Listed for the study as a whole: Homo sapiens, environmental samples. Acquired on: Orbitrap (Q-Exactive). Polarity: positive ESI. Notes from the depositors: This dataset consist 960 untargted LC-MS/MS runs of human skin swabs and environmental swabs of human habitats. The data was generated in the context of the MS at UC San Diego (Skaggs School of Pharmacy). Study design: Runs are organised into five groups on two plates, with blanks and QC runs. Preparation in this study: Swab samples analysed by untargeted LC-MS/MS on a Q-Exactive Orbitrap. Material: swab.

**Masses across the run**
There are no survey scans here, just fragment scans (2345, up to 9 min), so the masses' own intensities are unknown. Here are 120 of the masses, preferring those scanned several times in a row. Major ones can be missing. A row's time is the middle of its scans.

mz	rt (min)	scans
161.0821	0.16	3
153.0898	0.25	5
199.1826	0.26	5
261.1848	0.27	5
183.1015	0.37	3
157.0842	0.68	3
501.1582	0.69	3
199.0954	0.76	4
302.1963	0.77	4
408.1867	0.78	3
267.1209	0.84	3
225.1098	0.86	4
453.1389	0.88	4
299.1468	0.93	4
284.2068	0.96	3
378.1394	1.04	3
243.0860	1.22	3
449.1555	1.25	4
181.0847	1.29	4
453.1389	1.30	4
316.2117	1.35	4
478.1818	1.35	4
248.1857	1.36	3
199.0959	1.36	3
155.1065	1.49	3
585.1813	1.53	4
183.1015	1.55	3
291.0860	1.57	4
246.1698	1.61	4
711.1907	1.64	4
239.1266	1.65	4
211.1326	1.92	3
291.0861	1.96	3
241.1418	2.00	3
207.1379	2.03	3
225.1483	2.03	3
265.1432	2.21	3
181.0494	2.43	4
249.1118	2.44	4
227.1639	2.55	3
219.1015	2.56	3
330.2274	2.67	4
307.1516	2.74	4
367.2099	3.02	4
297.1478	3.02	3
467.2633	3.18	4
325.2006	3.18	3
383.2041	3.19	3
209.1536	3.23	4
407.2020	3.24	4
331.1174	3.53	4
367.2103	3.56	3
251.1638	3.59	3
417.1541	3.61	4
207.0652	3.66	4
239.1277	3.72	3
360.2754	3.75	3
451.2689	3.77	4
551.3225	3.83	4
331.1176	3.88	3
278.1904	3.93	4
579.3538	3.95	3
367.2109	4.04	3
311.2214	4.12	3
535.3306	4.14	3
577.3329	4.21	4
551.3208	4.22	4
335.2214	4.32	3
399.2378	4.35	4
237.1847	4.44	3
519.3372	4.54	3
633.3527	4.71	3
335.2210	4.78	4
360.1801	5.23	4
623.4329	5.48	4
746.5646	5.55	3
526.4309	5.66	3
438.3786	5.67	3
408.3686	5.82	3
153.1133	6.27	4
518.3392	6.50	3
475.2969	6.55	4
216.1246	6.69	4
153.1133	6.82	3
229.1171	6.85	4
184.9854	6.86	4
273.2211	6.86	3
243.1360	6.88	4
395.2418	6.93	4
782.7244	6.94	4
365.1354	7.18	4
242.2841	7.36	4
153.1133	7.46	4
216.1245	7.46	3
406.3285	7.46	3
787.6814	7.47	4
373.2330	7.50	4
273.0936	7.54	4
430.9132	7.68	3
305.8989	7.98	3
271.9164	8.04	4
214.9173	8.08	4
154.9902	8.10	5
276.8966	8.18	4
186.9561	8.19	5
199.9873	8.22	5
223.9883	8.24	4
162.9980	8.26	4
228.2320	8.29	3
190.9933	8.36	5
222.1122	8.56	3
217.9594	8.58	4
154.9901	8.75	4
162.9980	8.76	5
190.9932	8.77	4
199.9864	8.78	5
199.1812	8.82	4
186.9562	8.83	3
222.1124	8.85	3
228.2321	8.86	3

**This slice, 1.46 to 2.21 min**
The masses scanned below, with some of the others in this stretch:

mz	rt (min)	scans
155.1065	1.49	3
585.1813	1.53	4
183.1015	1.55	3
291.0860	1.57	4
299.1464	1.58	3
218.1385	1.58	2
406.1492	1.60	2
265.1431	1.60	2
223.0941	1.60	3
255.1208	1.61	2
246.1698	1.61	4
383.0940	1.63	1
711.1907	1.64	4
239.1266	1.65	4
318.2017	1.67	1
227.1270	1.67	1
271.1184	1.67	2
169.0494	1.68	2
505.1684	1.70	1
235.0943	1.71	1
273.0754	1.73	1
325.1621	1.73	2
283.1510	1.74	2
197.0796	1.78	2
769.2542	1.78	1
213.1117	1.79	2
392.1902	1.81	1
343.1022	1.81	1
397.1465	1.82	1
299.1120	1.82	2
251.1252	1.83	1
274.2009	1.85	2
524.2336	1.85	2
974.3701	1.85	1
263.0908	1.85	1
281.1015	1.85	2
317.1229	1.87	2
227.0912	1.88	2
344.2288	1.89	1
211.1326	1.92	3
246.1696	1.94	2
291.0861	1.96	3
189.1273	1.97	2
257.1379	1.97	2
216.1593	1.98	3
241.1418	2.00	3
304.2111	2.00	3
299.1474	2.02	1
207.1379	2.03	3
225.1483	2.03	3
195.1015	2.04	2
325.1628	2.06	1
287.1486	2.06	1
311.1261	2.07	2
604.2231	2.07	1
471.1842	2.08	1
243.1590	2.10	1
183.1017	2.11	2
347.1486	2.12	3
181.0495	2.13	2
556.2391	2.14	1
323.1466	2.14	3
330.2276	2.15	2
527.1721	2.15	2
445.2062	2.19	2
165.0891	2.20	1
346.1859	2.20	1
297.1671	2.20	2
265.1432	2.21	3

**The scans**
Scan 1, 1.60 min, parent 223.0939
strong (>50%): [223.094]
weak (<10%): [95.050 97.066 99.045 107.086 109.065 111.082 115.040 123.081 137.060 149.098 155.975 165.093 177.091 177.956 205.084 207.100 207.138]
Tentative composition C10H16NaO4+.

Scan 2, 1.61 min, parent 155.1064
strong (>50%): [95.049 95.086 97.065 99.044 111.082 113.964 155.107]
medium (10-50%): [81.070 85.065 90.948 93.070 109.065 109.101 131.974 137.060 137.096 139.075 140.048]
Ion C9H15O2+, likely [M+H]+ of C9H14O2; structure open.
Peak assignments:
81.070 C6H9+ (C3H6O2 lost)
85.065 C5H9O+ (C4H6O lost)
93.070 C7H9+ (C2H6O2 lost)
95.049 C6H7O+ (C3H8O lost)
95.086 C7H11+ (C2H4O2 lost)
97.065 C6H9O+ (C3H6O lost)
99.044 C5H7O2+ (C4H8 lost)
109.065 C7H9O+ (C2H6O lost)
109.101 C8H13+ (CH2O2 lost)
137.096 C9H13O+ (H2O lost)
139.075 C8H11O2+ (CH4 lost)
155.107 C9H15O2+ (precursor)

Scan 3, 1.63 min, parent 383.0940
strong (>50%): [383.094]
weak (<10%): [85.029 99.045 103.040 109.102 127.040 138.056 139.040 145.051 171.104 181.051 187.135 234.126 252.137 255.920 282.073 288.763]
Ion formula C15H20NaO10+; adduct and structure open. A better scan would help confirm this.

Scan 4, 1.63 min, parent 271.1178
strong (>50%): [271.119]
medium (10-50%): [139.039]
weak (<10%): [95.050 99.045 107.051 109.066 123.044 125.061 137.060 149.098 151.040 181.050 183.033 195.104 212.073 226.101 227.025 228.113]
Losses from the precursor: HNCO to 228.113, C6H10O4 to 125.061, C6H10O5 to 109.066. Small ions: 123.044 C7H7O2+, 95.050 C6H7O+. Formula: undetermined. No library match.

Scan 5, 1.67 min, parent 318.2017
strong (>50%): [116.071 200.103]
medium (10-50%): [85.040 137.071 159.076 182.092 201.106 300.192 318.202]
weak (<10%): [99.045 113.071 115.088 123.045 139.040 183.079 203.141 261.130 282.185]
Tentative composition C14H28N3O5+.
Peak assignments:
85.040 C3H5N2O+
113.071 C5H9N2O+
116.071 C5H10NO2+
137.071 C7H9N2O+
159.076 C6H11N2O3+
200.103 C8H14N3O3+
300.192 C14H26N3O4+ (H2O lost)
318.202 C14H28N3O5+ (precursor)

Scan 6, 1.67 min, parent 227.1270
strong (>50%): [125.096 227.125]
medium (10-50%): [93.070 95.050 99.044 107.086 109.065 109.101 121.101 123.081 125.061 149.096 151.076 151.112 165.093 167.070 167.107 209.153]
Losses from the precursor: C2H4O2 to 167.107. Ranked ion formulas (unconfirmed): C12H19O4+ 0.73. Assuming C12H19O4+: fragments: 167.107 C10H15O2+, 167.070 C9H11O3+, 151.112 C10H15O+, 151.076 C9H11O2+, 109.101 C8H13+, 109.065 C7H9O+, 107.086 C8H11+, 99.044 C5H7O2+, 95.050 C6H7O+, 93.070 C7H9+. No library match. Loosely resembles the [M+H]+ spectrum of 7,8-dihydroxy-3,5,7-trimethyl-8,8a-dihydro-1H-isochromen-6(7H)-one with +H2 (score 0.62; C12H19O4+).

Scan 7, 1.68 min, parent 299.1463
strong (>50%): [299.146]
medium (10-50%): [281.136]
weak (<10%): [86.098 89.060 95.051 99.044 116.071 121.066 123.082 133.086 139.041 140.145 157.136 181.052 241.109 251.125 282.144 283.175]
Losses from the precursor: H2O to 281.136. Small ions: 116.071 C5H10NO2+, 99.044 C5H7O2+, 89.060 C4H9O2+. Formula: undetermined. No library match.

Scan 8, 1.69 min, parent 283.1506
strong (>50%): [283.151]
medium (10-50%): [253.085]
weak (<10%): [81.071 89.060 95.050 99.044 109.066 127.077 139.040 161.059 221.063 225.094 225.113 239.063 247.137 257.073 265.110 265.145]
Tentative composition C13H24NaO5+. A better scan would help confirm this.

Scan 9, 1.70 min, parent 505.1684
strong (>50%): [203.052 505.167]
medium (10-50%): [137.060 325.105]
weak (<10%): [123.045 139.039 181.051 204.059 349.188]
Tentatively Hovetrichoside A, COc1cc(C(CO)C(OC2OC(CO)C(O)C(O)C2O)c2ccc(O)c(OC)c2)ccc1O or a related isomer (C23H30O11, [M+Na]+). Likely class: Stilbenes.
Peak assignments:
137.060 C8H9O2+
139.039 C7H7O3+
203.052 C6H12NaO6+
325.105 C17H18NaO5+
505.167 C23H30NaO11+ (precursor)

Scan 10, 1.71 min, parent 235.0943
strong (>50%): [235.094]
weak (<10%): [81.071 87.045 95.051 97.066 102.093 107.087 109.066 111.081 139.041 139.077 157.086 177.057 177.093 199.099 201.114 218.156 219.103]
Ion formula C11H16NaO4+; adduct and structure open. A better scan would help confirm this.

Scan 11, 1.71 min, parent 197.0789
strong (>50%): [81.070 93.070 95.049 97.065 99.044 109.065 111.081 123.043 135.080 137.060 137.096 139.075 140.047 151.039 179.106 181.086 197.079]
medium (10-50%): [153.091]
Tentative composition C8H14NaO4+. A better scan would help confirm this.
Peak assignments:
81.070 C6H9+
93.070 C7H9+
95.049 C6H7O+
97.065 C6H9O+
99.044 C5H7O2+ (C3H7NaO2 lost)
109.065 C7H9O+
111.081 C7H11O+ (CH3NaO3 lost)
123.043 C7H7O2+
137.060 C8H9O2+
139.075 C8H11O2+
197.079 C8H14NaO4+ (precursor)

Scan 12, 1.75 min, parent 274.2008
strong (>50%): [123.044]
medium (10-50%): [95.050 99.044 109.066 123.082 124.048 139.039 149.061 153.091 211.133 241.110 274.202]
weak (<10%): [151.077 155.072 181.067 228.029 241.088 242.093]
Tentative composition C14H28NO4+. A better scan would help confirm this.
Peak assignments:
95.050 C6H7O+
99.044 C5H7O2+
123.044 C7H7O2+
139.039 C7H7O3+
211.133 C12H19O3+
274.202 C14H28NO4+ (precursor)

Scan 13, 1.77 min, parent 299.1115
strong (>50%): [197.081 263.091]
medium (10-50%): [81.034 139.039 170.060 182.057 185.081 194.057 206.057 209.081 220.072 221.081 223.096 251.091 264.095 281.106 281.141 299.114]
Tentative composition C14H19O7+. A better scan would help confirm this.
Peak assignments:
81.034 C5H5O+
139.039 C7H7O3+
182.057 C9H10O4+•
185.081 C9H13O4+
194.057 C10H10O4+•
197.081 C10H13O4+
206.057 C11H10O4+•
209.081 C11H13O4+ (C3H6O3 lost)
220.072 C12H12O4+•
221.081 C12H13O4+ (C2H6O3 lost)
223.096 C12H15O4+ (C2H4O3 lost)
251.091 C13H15O5+ (CH4O2 lost)
263.091 C14H15O5+ (2 H2O lost)
299.114 C14H19O7+ (precursor)

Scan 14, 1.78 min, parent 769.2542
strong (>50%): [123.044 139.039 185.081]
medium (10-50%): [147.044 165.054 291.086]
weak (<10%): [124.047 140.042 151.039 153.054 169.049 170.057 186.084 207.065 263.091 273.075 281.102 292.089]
Tentative composition C35H45O19+.
Peak assignments:
123.044 C7H7O2+
139.039 C7H7O3+
147.044 C9H7O2+
151.039 C8H7O3+
153.054 C8H9O3+
165.054 C9H9O3+
185.081 C9H13O4+
207.065 C11H11O4+
291.086 C15H15O6+

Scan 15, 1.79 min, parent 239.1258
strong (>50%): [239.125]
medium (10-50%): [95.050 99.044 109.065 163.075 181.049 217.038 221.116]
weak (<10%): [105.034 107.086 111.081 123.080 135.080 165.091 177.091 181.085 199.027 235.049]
Tentative composition C11H20NaO4+. A better scan would help confirm this.
Peak assignments:
95.050 C6H7O+
99.044 C5H7O2+
105.034 C7H5O+
107.086 C8H11+
109.065 C7H9O+
111.081 C7H11O+
165.091 C10H13O2+
239.125 C11H20NaO4+ (precursor)

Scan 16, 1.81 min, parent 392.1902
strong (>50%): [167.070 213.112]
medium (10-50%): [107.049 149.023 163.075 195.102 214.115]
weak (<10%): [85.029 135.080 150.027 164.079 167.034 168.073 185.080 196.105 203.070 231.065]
Tentatively Dihydrosyringin, COc1cc(CCCO)cc(OC)c1OC1OC(CO)C(O)C(O)C1O or a related isomer (C17H26O9, [M+NH4]+). Likely class: Organooxygen compounds.
Peak assignments:
85.029 C4H5O2+
107.049 C7H7O+
149.023 C8H5O3+
163.075 C10H11O2+
167.034 C8H7O4+
167.070 C9H11O3+
195.102 C11H15O3+
213.112 C11H17O4+

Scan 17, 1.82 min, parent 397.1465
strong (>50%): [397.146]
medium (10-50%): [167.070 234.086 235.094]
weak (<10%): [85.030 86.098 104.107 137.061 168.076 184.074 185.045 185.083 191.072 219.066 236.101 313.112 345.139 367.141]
Appears at about the same time as scan 16, and the two masses fit one molecule, C17H26O9, as [M+NH4]+ there and [M+Na]+ here. The ion is then C17H26NaO9+.
Peak assignments:
167.070 C9H11O3+
185.045 C8H9O5+
234.086 C11H15NaO4+•
235.094 C11H16NaO4+
397.146 C17H26NaO9+ (precursor)
Structure candidates for C17H26O9 [M+Na]+, most likely first:
25% Dihydrosyringin, COc1cc(CCCO)cc(OC)c1OC1OC(CO)C(O)C(O)C1O
75% not listed

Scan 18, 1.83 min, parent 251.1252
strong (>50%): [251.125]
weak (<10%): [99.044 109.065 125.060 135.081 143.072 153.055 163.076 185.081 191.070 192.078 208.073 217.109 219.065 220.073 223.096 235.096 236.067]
Ion C12H20NaO4+, likely [M+Na]+ of C12H20O4; structure open.

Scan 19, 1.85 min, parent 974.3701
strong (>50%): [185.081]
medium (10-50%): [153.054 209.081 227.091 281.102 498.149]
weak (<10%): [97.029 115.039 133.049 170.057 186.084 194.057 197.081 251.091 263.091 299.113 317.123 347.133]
Tentative composition C40H64NO26+.
Peak assignments:
97.029 C5H5O2+
115.039 C5H7O3+
133.049 C5H9O4+
153.054 C8H9O3+
185.081 C9H13O4+
197.081 C10H13O4+
209.081 C11H13O4+
227.091 C11H15O5+
251.091 C13H15O5+
263.091 C14H15O5+
281.102 C14H17O6+
299.113 C14H19O7+
317.123 C14H21O8+
498.149 C36H20NO2+

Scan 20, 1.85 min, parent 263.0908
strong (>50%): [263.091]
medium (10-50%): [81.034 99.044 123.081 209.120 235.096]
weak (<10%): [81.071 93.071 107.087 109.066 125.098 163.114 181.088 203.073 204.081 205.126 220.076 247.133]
Tentative composition C14H15O5+. A better scan would help confirm this.

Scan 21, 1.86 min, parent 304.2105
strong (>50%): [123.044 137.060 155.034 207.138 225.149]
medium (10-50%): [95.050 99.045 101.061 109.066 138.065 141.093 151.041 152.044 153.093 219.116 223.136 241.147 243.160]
Tentative composition C15H30NO5+. A better scan would help confirm this.

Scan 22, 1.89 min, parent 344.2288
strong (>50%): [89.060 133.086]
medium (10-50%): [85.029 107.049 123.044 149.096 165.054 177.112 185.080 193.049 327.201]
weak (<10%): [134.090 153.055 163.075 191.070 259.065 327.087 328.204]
Tentatively heptaethylene glycol, OCCOCCOCCOCCOCCOCCOCCO (C14H30O8, [M+NH4]+).
Peak assignments:
85.029 C4H5O2+
89.060 C4H9O2+
107.049 C7H7O+
123.044 C7H7O2+
153.055 C8H9O3+
163.075 C10H11O2+
165.054 C9H9O3+
177.112 C8H17O4+
185.080 C9H13O4+
327.201 C14H31O8+ (NH3 lost)
Structure candidates for C14H30O8 [M+NH4]+, most likely first:
65% heptaethylene glycol, OCCOCCOCCOCCOCCOCCOCCO
35% not listed

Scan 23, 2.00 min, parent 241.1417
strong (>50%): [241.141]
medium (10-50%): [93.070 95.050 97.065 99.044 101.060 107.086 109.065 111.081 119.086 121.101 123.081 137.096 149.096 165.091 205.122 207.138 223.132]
Losses from the precursor: H2O to 223.132. Small ions: 119.086 C9H11+, 111.081 C7H11O+, 107.086 C8H11+, 101.060 C5H9O2+. Formula: undetermined. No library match.

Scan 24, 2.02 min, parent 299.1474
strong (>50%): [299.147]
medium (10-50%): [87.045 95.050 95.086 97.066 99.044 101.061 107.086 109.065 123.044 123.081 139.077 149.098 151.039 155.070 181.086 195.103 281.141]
Tentative composition C14H20N4NaO2+. This ion alone may not settle the call.

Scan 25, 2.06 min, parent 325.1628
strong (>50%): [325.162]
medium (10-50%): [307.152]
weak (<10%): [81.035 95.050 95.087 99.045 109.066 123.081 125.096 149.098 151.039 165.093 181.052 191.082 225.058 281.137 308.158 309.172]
Tentative composition C15H26NaO6+. A better scan would help confirm this.

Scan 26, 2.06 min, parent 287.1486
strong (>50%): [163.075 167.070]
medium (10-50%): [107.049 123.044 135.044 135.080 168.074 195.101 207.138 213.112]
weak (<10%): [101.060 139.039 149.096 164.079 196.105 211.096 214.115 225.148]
Ion C14H23O6+, likely [M+H]+ of C14H22O6; structure open.
Peak assignments:
101.060 C5H9O2+
107.049 C7H7O+
123.044 C7H7O2+
135.044 C8H7O2+
139.039 C7H7O3+
167.070 C9H11O3+
195.101 C11H15O3+ (C3H8O3 lost)
207.138 C13H19O2+ (CH4O4 lost)
211.096 C11H15O4+ (C3H8O2 lost)
213.112 C11H17O4+ (C3H6O2 lost)
225.148 C13H21O3+ (CH2O3 lost)
Structure candidates for C14H22O6 [M+H]+, most likely first:
14% COc1cc(CCCO)cc(OC)c1OC(CO)CO
86% not listed

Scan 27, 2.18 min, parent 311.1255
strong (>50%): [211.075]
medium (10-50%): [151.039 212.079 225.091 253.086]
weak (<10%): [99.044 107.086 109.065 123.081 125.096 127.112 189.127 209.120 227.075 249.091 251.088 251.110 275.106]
Small ions: 127.112 C8H15O+, 109.065 C7H9O+, 107.086 C8H11+, 99.044 C5H7O2+. Formula: undetermined. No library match.

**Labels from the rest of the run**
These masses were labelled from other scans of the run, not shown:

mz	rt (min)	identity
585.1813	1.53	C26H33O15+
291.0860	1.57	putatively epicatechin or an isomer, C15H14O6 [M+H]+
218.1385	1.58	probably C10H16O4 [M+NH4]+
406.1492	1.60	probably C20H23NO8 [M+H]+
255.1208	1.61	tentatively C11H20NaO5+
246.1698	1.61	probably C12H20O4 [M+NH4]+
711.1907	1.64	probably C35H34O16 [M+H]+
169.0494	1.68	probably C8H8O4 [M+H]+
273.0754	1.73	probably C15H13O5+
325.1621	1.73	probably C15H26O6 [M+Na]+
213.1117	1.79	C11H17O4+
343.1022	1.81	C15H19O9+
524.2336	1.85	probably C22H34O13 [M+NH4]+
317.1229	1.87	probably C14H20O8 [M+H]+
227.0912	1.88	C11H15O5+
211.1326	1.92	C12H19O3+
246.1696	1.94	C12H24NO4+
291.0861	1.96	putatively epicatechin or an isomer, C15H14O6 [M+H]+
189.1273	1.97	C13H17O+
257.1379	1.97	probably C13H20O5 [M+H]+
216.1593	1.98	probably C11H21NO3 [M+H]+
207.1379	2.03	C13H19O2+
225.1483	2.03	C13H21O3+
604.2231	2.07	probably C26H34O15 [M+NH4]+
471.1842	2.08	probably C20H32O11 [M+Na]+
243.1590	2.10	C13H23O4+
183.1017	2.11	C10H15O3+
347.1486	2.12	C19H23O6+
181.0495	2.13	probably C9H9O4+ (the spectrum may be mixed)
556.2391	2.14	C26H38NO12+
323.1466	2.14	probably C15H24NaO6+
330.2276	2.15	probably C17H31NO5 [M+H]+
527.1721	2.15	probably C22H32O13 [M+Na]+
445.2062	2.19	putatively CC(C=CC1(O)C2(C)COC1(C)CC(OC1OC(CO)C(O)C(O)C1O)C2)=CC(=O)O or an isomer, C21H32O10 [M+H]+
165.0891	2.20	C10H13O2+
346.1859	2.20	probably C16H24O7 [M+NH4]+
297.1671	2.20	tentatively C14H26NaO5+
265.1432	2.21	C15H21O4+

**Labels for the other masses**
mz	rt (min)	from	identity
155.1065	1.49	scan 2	probably C9H14O2 [M+H]+
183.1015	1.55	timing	probably [M+H-H2O]+ of the molecule that gives 218.1385 (C10H16O4)
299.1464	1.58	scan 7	not assigned
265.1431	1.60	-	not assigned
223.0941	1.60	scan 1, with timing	probably [M+Na]+ of the molecule that gives 218.1385 (C10H16O4)
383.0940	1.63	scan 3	probably C15H20NaO10+
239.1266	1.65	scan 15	tentatively C11H20NaO4+
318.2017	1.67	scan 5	tentatively C14H28N3O5+
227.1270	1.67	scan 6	not assigned
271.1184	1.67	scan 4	not assigned
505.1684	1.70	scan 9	tentatively Hovetrichoside A or an isomer, C23H30O11 [M+Na]+
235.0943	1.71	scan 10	probably C11H16NaO4+
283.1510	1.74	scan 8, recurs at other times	tentatively C13H24NaO5+ (perhaps background, or a peak's tail)
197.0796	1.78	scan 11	tentatively C8H14NaO4+
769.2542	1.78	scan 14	tentatively C35H45O19+
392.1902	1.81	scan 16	tentatively Dihydrosyringin or an isomer, C17H26O9 [M+NH4]+
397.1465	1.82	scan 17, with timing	probably [M+Na]+ of the molecule that gives 392.1902 (tentatively Dihydrosyringin or an isomer)
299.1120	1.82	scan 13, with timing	probably [M+H-H2O]+ of the molecule that gives 317.1229 (C14H20O8)
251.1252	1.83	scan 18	probably C12H20O4 [M+Na]+
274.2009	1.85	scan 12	tentatively C14H28NO4+
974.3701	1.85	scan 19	tentatively C40H64NO26+
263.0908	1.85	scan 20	tentatively C14H15O5+
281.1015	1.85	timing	probably [M+H-2H2O]+ of the molecule that gives 317.1229 (C14H20O8)
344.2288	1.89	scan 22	tentatively heptaethylene glycol, C14H30O8 [M+NH4]+, usually a lab contaminant
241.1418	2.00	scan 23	not assigned
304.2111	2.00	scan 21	tentatively C15H30NO5+
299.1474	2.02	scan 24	tentatively C14H20N4NaO2+
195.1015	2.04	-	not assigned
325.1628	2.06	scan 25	tentatively C15H26NaO6+
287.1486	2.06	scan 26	probably C14H22O6 [M+H]+
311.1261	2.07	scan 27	not assigned

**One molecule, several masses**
- At 1.58 min, 3 masses probably come from one molecule, C10H16O4: 218.1385 [M+NH4]+, 223.0941 [M+Na]+ and 183.1015 [M+H-H2O]+.
- At 1.81 min, 2 masses probably come from one molecule, tentatively Dihydrosyringin or an isomer (C17H26O9): 392.1902 [M+NH4]+ and 397.1465 [M+Na]+.
- At 1.87 min, 3 masses probably come from one molecule, C14H20O8: 317.1229 [M+H]+, 299.1120 [M+H-H2O]+ and 281.1015 [M+H-2H2O]+.